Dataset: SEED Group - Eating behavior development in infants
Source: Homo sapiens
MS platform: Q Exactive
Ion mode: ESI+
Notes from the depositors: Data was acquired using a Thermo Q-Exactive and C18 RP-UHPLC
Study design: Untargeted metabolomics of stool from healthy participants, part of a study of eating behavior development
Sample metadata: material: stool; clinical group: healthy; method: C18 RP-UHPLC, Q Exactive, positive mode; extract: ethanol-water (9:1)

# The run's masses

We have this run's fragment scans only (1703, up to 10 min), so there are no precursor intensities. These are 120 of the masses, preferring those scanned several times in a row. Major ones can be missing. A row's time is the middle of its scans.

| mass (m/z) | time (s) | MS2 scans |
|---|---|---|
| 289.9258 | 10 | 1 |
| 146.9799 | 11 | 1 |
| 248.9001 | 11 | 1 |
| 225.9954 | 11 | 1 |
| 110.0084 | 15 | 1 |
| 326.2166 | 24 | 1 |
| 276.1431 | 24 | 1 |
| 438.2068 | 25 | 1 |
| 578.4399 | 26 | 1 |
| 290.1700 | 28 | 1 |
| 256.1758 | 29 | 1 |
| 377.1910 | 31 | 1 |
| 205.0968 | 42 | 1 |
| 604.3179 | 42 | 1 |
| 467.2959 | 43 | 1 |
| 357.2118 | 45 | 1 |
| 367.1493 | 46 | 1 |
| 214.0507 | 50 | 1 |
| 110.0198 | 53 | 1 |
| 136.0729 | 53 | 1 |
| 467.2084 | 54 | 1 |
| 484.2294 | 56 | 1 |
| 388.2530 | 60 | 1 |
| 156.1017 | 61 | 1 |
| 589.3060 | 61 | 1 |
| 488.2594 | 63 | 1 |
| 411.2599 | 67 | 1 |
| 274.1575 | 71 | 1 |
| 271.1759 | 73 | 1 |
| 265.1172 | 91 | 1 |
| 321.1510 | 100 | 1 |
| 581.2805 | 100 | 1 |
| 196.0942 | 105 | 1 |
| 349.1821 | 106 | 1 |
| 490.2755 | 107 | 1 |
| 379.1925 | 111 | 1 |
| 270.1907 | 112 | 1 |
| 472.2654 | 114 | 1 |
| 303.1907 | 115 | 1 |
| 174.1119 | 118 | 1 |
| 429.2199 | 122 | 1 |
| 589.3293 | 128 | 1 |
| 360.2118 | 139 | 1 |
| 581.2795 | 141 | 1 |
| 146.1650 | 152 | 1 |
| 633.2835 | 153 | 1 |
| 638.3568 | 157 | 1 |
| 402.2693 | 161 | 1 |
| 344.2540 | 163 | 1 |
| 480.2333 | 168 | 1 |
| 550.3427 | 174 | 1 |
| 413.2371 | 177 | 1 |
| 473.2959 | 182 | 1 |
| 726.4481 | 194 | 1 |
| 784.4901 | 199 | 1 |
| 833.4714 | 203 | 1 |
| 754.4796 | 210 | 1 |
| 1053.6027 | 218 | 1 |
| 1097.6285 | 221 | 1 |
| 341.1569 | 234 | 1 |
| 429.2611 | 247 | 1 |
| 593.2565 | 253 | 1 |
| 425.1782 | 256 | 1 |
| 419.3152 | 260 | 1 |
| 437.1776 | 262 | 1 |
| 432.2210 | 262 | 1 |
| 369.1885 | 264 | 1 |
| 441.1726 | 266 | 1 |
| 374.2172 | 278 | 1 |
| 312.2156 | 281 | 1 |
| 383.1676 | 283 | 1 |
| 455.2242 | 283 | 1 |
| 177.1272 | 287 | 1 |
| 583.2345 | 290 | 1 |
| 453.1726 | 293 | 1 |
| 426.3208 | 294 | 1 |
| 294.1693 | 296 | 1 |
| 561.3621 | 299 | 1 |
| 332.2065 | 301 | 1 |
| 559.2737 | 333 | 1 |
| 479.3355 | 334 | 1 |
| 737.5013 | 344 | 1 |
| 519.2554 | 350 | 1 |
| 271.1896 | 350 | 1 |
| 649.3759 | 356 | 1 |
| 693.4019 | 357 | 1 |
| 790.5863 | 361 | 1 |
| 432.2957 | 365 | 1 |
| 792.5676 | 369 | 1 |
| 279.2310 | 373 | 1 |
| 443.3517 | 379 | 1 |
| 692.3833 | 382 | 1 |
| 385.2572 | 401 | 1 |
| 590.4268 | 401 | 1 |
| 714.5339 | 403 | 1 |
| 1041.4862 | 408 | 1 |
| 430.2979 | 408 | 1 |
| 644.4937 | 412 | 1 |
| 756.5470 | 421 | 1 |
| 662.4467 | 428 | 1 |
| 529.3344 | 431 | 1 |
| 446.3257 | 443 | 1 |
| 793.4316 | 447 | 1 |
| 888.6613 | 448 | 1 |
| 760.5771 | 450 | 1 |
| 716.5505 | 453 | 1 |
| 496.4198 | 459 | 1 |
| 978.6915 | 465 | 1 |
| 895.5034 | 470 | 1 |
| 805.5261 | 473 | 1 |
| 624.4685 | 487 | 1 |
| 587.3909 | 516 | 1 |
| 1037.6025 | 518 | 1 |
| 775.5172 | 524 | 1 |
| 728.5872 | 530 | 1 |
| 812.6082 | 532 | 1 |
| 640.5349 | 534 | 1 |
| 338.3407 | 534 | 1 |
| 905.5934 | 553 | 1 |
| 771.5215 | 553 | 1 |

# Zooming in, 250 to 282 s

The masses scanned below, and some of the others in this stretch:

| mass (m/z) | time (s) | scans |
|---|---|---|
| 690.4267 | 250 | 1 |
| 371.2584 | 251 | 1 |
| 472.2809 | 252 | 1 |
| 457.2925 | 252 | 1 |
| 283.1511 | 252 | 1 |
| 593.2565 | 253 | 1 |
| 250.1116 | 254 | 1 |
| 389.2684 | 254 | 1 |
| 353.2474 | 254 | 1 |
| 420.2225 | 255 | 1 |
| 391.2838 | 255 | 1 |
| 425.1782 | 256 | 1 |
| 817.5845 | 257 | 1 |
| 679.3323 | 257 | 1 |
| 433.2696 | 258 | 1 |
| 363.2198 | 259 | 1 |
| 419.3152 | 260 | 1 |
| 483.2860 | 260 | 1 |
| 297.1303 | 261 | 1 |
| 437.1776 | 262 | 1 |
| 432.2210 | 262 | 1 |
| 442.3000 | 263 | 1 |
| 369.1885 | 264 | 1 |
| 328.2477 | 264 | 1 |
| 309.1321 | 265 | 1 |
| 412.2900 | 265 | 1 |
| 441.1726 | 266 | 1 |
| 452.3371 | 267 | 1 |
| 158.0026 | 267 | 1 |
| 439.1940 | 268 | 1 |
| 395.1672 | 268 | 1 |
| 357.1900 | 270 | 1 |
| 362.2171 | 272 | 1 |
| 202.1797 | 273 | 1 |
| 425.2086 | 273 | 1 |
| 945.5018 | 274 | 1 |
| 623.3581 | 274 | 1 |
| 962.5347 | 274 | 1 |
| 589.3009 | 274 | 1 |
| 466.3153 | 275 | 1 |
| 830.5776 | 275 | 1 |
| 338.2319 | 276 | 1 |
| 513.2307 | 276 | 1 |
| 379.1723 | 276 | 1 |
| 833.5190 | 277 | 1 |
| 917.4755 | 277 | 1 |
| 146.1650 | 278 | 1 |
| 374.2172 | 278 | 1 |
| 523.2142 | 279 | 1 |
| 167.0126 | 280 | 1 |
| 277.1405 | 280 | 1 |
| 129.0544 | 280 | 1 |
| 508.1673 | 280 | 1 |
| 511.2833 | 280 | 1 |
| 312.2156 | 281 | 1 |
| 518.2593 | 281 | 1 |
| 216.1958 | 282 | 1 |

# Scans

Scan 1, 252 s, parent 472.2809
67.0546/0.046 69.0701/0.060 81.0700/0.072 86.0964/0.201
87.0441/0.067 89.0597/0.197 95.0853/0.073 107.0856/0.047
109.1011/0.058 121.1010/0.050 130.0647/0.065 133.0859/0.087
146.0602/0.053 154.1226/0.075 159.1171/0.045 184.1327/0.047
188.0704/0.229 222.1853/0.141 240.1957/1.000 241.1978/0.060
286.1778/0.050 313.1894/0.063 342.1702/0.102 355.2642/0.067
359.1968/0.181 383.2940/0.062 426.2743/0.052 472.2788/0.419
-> Ion C26H38N3O5+, likely [M+H]+ of C26H37N3O5; structure open. Estimated probability 0.78. Class: Carboxylic acids and derivatives.
Peak assignments: 67.0546 C5H7+; 69.0701 C5H9+; 81.0700 C6H9+; 86.0964 C5H12N+; 87.0441 C4H7O2+; 95.0853 C7H11+; 107.0856 C8H11+; 109.1011 C8H13+; 121.1010 C9H13+; 130.0647 C9H8N+; 146.0602 C9H8NO+; 154.1226 C9H16NO+; 159.1171 C12H15+; 184.1327 C10H18NO2+; 188.0704 C11H10NO2+; 222.1853 C14H24NO+; 240.1957 C14H26NO2+; 313.1894 C19H25N2O2+; 342.1702 C20H24NO4+; 355.2642 C24H35O2+; 359.1968 C20H27N2O4+; 426.2743 C25H36N3O3+; 472.2788 C26H38N3O5+ (precursor)

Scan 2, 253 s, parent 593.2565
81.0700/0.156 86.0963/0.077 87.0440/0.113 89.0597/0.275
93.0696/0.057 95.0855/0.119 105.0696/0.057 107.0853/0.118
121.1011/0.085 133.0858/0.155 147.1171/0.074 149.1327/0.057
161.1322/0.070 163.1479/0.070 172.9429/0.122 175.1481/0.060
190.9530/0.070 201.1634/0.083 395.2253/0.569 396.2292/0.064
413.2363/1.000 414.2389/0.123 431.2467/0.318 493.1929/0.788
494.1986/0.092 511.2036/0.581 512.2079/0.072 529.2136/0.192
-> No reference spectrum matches. Formula: undetermined. Small ions: 163.1479 C12H19+, 161.1322 C12H17+, 149.1327 C11H17+, 147.1171 C11H15+, 121.1011 C9H13+, 107.0853 C8H11+, 105.0696 C8H9+, 95.0855 C7H11+, 93.0696 C7H9+, 89.0597 C4H9O2+, 87.0440 C4H7O2+, 86.0963 C5H12N+, 81.0700 C6H9+. Possible markers: 89.0597 (polyethylene glycol unit).

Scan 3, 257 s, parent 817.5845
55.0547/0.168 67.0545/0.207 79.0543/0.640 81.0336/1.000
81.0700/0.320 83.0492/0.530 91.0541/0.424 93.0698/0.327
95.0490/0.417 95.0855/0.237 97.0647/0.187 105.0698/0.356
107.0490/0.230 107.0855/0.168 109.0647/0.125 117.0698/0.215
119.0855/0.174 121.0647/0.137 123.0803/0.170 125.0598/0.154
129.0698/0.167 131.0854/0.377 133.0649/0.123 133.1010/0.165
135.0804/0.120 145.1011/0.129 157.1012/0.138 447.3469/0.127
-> Best ion formula, uncertain: C48H81O10+. Estimated probability 0.79.
Peak assignments: 55.0547 C4H7+; 67.0545 C5H7+; 79.0543 C6H7+; 81.0336 C5H5O+; 81.0700 C6H9+; 83.0492 C5H7O+; 91.0541 C7H7+; 93.0698 C7H9+; 95.0490 C6H7O+; 95.0855 C7H11+; 97.0647 C6H9O+; 105.0698 C8H9+; 107.0490 C7H7O+; 107.0855 C8H11+; 109.0647 C7H9O+; 117.0698 C9H9+; 119.0855 C9H11+; 121.0647 C8H9O+; 123.0803 C8H11O+; 125.0598 C7H9O2+; 129.0698 C10H9+; 131.0854 C10H11+; 133.0649 C9H9O+; 135.0804 C9H11O+; 145.1011 C11H13+; 157.1012 C12H13+; 447.3469 C28H47O4+

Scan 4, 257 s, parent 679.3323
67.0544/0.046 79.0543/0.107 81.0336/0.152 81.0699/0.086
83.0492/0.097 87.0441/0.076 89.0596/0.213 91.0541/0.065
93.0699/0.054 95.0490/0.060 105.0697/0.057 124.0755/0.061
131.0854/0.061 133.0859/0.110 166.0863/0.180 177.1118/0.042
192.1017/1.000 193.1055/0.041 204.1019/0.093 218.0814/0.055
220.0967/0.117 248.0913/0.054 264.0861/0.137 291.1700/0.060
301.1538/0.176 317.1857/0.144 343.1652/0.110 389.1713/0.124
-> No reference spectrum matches. Formula: undetermined. Small ions: 131.0854 C10H11+, 105.0697 C8H9+, 93.0699 C7H9+, 91.0541 C7H7+, 89.0596 C4H9O2+, 87.0441 C4H7O2+, 81.0699 C6H9+, 79.0543 C6H7+. Possible markers: 89.0596 (polyethylene glycol unit).

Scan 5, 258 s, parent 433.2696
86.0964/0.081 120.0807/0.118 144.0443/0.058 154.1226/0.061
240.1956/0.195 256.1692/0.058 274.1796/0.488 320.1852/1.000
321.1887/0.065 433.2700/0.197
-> Ion C24H37N2O5+, likely [M+H]+ of C24H36N2O5; structure open. Estimated probability 0.83. Class: Carboxylic acids and derivatives.
Peak assignments: 86.0964 C5H12N+; 120.0807 C8H10N+; 144.0443 C9H6NO+; 154.1226 C9H16NO+; 240.1956 C14H26NO2+; 256.1692 C17H22NO+; 274.1796 C17H24NO2+; 320.1852 C18H26NO4+; 433.2700 C24H37N2O5+ (precursor)

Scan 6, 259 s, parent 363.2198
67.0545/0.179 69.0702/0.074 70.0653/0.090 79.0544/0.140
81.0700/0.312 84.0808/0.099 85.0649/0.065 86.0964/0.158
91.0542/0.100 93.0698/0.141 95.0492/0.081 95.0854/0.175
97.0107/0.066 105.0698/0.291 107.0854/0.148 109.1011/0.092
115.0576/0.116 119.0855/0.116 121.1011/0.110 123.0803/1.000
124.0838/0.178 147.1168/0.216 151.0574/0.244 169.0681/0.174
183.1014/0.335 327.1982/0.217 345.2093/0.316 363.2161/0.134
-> Ion C17H32NO7+, likely [M+NH4]+ of C17H28O7; structure open. What was isolated is the M+1 isotope of that ion. Estimated probability 0.85.

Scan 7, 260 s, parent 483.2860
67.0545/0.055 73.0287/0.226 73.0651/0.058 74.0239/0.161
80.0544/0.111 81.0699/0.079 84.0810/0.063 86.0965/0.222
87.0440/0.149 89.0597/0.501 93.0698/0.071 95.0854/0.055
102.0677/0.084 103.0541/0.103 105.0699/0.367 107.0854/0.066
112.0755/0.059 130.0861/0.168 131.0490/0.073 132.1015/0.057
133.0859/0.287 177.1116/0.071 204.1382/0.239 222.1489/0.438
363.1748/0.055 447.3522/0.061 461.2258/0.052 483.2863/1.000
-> Best ion formula, uncertain: C28H39N2O5+. This scan alone may not settle the call. Estimated probability 0.85.
Peak assignments: 67.0545 C5H7+; 73.0287 C3H5O2+; 73.0651 C4H9O+; 74.0239 C2H4NO2+; 81.0699 C6H9+; 84.0810 C5H10N+; 86.0965 C5H12N+; 87.0440 C4H7O2+; 93.0698 C7H9+; 95.0854 C7H11+; 103.0541 C8H7+; 105.0699 C8H9+; 107.0854 C8H11+; 112.0755 C6H10NO+; 130.0861 C6H12NO2+; 131.0490 C9H7O+; 132.1015 C6H14NO2+; 204.1382 C13H18NO+; 222.1489 C13H20NO2+; 483.2863 C28H39N2O5+ (precursor)

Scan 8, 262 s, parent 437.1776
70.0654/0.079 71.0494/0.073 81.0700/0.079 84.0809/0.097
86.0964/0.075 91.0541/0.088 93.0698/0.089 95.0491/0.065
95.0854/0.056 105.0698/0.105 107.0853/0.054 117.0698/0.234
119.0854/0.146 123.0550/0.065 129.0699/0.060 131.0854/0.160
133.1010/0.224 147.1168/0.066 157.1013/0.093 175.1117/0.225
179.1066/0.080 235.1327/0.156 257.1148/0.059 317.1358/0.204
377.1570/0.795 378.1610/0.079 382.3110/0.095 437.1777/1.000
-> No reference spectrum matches. Candidate ion formulas, none certain: C17H29N2O11+ 0.09. Mass differences fit C2H4O2 to 377.1570. Small ions: 157.1013 C12H13+, 147.1168 C11H15+, 131.0854 C10H11+, 129.0699 C10H9+, 119.0854 C9H11+, 117.0698 C9H9+, 107.0853 C8H11+, 105.0698 C8H9+, 95.0854 C7H11+, 93.0698 C7H9+, 91.0541 C7H7+, 86.0964 C5H12N+, 84.0809 C5H10N+, 81.0700 C6H9+, 71.0494 C4H7O+, 70.0654 C4H8N+.

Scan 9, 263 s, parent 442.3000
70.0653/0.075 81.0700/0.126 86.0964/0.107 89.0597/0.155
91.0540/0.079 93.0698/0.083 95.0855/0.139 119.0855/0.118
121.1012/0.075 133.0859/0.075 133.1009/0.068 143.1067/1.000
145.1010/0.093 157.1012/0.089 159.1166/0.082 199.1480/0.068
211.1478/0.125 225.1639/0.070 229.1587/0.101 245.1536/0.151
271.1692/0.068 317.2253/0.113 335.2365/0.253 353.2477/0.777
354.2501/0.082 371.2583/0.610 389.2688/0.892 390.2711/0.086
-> Tentatively CCCCCC(=O)OCCOCCOCCOCCOCCOCCOCCO (C20H40O9, [M+NH4]+). Some main peaks are unassigned, so the spectrum may be mixed.

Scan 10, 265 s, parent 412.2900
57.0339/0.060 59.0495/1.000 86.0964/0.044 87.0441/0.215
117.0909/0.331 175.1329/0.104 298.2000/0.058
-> Best ion formula, uncertain: C19H42NO8+. Estimated probability 0.66.
Peak assignments: 57.0339 C3H5O+; 59.0495 C3H7O+; 87.0441 C4H7O2+; 117.0909 C6H13O2+; 175.1329 C9H19O3+; 298.2000 C16H28NO4+
Possible structures for C19H38O8 [M+NH4]+ (probability): 0.10 CC(COC(C)COC(C)COC(C)COC(C)COC(C)CO)OC=O (in silico); 0.06 CC(O)COC(C)COC(C)COC(C)COC(C)COC(C)COC=O (in silico); 0.84 not listed

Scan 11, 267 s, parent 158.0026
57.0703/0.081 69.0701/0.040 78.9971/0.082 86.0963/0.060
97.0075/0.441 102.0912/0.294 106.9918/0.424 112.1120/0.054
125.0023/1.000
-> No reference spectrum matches. Formula: undetermined.

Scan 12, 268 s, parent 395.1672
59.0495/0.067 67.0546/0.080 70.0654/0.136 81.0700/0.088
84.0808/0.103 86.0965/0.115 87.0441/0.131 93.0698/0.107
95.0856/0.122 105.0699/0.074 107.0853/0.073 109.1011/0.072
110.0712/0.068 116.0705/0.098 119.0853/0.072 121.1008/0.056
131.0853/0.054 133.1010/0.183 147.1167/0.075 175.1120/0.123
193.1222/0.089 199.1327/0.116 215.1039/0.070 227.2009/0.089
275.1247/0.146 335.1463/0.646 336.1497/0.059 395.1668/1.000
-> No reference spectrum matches. Formula: undetermined. Mass differences fit C2H4O2 to 335.1463, C6H12O6 to 215.1039. Small ions: 147.1167 C11H15+, 131.0853 C10H11+, 121.1008 C9H13+, 119.0853 C9H11+, 116.0705 C5H10NO2+, 109.1011 C8H13+, 107.0853 C8H11+, 105.0699 C8H9+, 95.0856 C7H11+, 93.0698 C7H9+, 87.0441 C4H7O2+, 86.0965 C5H12N+, 84.0808 C5H10N+, 81.0700 C6H9+, 70.0654 C4H8N+, 67.0546 C5H7+, 59.0495 C3H7O+. Possible markers: 86.0965 (leucine or isoleucine immonium), 84.0808 (lysine or pipecolate immonium), 70.0654 (proline immonium).

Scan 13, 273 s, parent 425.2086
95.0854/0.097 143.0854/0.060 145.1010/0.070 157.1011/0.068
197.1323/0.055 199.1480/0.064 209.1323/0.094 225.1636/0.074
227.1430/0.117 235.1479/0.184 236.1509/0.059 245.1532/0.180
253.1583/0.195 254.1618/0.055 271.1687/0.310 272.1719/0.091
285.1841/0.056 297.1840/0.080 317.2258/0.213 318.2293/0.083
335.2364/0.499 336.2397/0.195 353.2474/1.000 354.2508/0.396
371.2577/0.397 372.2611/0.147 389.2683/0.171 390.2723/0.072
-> Best ion formula, uncertain: C24H34KO4+. Estimated probability 0.68.
Peak assignments: 95.0854 C7H11+; 143.0854 C11H11+; 145.1010 C11H13+; 157.1011 C12H13+; 197.1323 C15H17+; 199.1480 C15H19+; 209.1323 C16H17+; 225.1636 C17H21+; 227.1430 C16H19O+; 235.1479 C18H19+; 245.1532 C16H21O2+; 253.1583 C18H21O+; 271.1687 C18H23O2+; 317.2258 C24H29+; 335.2364 C24H31O+

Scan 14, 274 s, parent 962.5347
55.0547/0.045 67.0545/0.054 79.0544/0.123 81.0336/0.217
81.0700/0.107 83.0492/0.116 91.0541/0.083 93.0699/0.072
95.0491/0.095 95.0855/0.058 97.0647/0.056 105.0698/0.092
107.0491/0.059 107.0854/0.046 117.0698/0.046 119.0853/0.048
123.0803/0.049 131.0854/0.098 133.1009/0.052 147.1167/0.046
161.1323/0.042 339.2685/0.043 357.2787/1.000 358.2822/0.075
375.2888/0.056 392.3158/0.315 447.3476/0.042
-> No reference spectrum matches. Formula: undetermined. Small ions: 131.0854 C10H11+, 105.0698 C8H9+, 95.0855 C7H11+, 93.0699 C7H9+, 91.0541 C7H7+, 81.0700 C6H9+, 79.0544 C6H7+, 67.0545 C5H7+.

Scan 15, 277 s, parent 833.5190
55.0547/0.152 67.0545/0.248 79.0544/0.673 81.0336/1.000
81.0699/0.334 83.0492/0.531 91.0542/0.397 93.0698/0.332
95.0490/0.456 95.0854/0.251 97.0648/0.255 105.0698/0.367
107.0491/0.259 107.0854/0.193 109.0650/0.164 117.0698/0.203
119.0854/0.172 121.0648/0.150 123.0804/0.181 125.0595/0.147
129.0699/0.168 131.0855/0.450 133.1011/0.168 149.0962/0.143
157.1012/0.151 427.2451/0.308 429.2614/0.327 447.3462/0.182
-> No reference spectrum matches. Formula: undetermined. Small ions: 157.1012 C12H13+, 149.0962 C10H13O+, 131.0855 C10H11+, 129.0699 C10H9+, 119.0854 C9H11+, 117.0698 C9H9+, 109.0650 C7H9O+, 107.0854 C8H11+, 105.0698 C8H9+, 95.0854 C7H11+, 93.0698 C7H9+, 91.0542 C7H7+, 81.0699 C6H9+, 79.0544 C6H7+, 67.0545 C5H7+, 55.0547 C4H7+. Possible markers: 91.0542 (benzyl or tropylium).

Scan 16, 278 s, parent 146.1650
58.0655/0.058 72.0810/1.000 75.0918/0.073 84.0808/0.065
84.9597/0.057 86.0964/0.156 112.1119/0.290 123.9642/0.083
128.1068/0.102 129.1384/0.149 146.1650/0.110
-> Likely spermidine, NCCCCNCCCN (C7H19N3, [M+H]+). Estimated probability 0.80. Class: Organonitrogen compounds.
Peak assignments: 58.0655 C3H8N+; 72.0810 C4H10N+ from *CCCCN; 75.0918 C3H11N2+; 86.0964 C5H12N+; 129.1384 C7H17N2+; 146.1650 C7H20N3+ (precursor)
Possible structures for C7H19N3 [M+H]+ (probability): 0.80 spermidine, NCCCCNCCCN; 0.20 not listed

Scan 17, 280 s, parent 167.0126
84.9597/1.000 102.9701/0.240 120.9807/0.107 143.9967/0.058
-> Likely inorganic or metal-containing ion. Estimated probability 0.80.

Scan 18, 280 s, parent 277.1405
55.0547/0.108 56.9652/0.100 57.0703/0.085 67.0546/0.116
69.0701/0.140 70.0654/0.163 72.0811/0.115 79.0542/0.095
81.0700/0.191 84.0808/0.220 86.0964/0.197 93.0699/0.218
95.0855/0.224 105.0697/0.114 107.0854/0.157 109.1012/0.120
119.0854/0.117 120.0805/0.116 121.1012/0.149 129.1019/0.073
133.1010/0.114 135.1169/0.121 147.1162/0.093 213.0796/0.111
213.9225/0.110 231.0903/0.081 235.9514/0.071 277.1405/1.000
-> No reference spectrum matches. Formula: undetermined. Small ions: 147.1162 C11H15+, 135.1169 C10H15+, 121.1012 C9H13+, 120.0805 C8H10N+, 119.0854 C9H11+, 109.1012 C8H13+, 107.0854 C8H11+, 105.0697 C8H9+, 95.0855 C7H11+, 93.0699 C7H9+, 86.0964 C5H12N+, 84.0808 C5H10N+, 81.0700 C6H9+, 79.0542 C6H7+, 72.0811 C4H10N+, 70.0654 C4H8N+, 69.0701 C5H9+, 67.0546 C5H7+, 57.0703 C4H9+, 55.0547 C4H7+. Possible markers: 120.0805 (phenylalanine immonium), 86.0964 (leucine or isoleucine immonium), 84.0808 (lysine or pipecolate immonium).

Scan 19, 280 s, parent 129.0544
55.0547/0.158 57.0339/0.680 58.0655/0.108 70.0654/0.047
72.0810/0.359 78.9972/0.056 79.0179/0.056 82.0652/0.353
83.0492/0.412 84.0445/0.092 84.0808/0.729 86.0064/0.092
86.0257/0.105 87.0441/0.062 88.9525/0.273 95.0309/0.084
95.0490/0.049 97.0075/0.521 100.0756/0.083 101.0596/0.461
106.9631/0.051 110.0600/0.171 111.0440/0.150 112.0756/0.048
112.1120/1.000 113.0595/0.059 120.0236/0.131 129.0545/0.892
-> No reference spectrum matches. Formula: undetermined. Mass differences fit H2O to 111.0440, CO to 101.0596, CH2O2 to 83.0492, C2H2O3 to 55.0547. Small ions: 87.0441 C4H7O2+, 84.0445 C4H6NO+, 57.0339 C3H5O+, 55.0547 C4H7+.

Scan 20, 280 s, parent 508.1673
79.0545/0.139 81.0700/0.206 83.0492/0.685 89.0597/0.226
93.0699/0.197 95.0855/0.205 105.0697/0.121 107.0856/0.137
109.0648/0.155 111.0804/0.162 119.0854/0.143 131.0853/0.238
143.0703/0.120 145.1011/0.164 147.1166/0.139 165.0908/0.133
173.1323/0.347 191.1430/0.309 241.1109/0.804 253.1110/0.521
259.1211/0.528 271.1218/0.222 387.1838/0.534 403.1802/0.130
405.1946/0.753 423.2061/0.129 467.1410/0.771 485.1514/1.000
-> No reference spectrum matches. Formula: undetermined. Small ions: 173.1323 C13H17+, 147.1166 C11H15+, 145.1011 C11H13+, 131.0853 C10H11+, 119.0854 C9H11+, 107.0856 C8H11+, 105.0697 C8H9+, 95.0855 C7H11+, 93.0699 C7H9+, 89.0597 C4H9O2+, 81.0700 C6H9+, 79.0545 C6H7+. Possible markers: 89.0597 (polyethylene glycol unit).

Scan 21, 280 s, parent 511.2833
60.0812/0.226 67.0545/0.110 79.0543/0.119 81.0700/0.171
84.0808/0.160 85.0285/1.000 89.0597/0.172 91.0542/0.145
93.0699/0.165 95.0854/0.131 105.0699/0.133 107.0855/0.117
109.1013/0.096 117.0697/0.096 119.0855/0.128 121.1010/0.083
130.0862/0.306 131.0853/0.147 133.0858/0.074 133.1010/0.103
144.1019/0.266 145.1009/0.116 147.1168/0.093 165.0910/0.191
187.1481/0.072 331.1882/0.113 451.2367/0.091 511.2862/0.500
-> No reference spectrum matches. Candidate ion formulas, none certain: C26H43N2O6S+ 0.26. Small ions: 147.1168 C11H15+, 145.1009 C11H13+, 131.0853 C10H11+, 121.1010 C9H13+, 119.0855 C9H11+, 117.0697 C9H9+, 109.1013 C8H13+, 107.0855 C8H11+, 105.0699 C8H9+, 95.0854 C7H11+, 93.0699 C7H9+, 91.0542 C7H7+, 89.0597 C4H9O2+, 85.0285 C4H5O2+, 84.0808 C5H10N+, 81.0700 C6H9+, 79.0543 C6H7+, 67.0545 C5H7+, 60.0812 C3H10N+. Possible markers: 89.0597 (polyethylene glycol unit), 85.0285 (the acylcarnitine marker), 84.0808 (lysine or pipecolate immonium).

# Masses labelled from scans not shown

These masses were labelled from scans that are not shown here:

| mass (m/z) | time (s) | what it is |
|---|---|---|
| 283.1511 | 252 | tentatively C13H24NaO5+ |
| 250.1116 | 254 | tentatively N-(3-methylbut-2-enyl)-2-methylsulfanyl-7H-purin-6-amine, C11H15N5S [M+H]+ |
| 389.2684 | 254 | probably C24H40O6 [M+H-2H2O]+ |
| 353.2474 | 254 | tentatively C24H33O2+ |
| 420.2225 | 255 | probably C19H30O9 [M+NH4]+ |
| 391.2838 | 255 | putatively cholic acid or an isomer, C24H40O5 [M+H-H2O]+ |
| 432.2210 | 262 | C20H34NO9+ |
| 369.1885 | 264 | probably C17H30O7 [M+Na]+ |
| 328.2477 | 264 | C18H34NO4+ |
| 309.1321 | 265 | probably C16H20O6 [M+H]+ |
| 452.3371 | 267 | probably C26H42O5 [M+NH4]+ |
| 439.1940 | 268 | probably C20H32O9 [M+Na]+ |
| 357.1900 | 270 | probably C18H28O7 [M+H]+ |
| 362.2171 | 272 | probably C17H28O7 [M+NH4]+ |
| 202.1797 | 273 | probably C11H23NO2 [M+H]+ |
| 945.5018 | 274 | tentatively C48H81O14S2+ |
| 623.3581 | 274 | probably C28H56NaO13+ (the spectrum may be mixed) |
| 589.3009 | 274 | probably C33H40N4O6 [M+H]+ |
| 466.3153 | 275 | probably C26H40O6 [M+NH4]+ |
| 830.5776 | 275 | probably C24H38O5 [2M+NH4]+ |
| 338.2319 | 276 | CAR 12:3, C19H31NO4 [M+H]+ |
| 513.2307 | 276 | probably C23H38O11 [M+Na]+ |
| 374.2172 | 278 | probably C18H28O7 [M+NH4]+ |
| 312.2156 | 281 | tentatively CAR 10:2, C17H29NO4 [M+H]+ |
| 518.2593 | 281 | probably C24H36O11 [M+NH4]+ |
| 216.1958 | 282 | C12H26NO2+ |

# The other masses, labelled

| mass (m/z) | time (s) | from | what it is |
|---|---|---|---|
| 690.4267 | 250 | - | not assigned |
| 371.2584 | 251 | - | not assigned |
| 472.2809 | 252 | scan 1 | probably C26H37N3O5 [M+H]+ |
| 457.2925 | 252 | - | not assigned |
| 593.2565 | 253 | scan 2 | not assigned |
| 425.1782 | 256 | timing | probably [M+Na]+ of the molecule that gives 420.2225 (C19H30O9) |
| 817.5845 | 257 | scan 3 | tentatively C48H81O10+ |
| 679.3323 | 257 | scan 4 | not assigned |
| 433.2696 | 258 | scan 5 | probably C24H36N2O5 [M+H]+ |
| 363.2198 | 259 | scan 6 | perhaps an isotope peak of C17H32NO7+ |
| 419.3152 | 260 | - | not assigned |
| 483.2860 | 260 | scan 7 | tentatively C28H39N2O5+ |
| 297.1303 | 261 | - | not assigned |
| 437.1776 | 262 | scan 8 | not assigned |
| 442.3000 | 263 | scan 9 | tentatively CCCCCC(=O)OCCOCCOCCOCCOCCOCCOCCO, C20H40O9 [M+NH4]+ (the spectrum may be mixed), usually a lab contaminant |
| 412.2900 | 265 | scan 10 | tentatively C19H42NO8+ |
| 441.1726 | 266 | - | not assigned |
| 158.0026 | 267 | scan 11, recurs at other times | not assigned (perhaps background, or a peak's tail) |
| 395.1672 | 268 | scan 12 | not assigned |
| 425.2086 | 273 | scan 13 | tentatively C24H34KO4+ |
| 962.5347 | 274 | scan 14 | not assigned |
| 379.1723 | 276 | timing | probably [M+Na]+ of the molecule that gives 374.2172 (C18H28O7) |
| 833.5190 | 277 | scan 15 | not assigned |
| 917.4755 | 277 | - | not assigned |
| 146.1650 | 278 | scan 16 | likely spermidine, C7H19N3 [M+H]+ |
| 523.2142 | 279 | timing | probably [M+Na]+ of the molecule that gives 518.2593 (C24H36O11) |
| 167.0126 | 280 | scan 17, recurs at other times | probably an inorganic or metal-containing ion (perhaps background, or a peak's tail) |
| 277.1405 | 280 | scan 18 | not assigned |
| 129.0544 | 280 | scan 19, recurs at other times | not assigned (perhaps background, or a peak's tail) |
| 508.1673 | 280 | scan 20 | not assigned |
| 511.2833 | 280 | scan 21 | not assigned |

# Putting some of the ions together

- At 255 s, 2 masses probably come from one molecule, C19H30O9: 420.2225 [M+NH4]+ and 425.1782 [M+Na]+.
- At 278 s, 2 masses probably come from one molecule, C18H28O7: 374.2172 [M+NH4]+ and 379.1723 [M+Na]+.
- At 281 s, 2 masses probably come from one molecule, C24H36O11: 518.2593 [M+NH4]+ and 523.2142 [M+Na]+.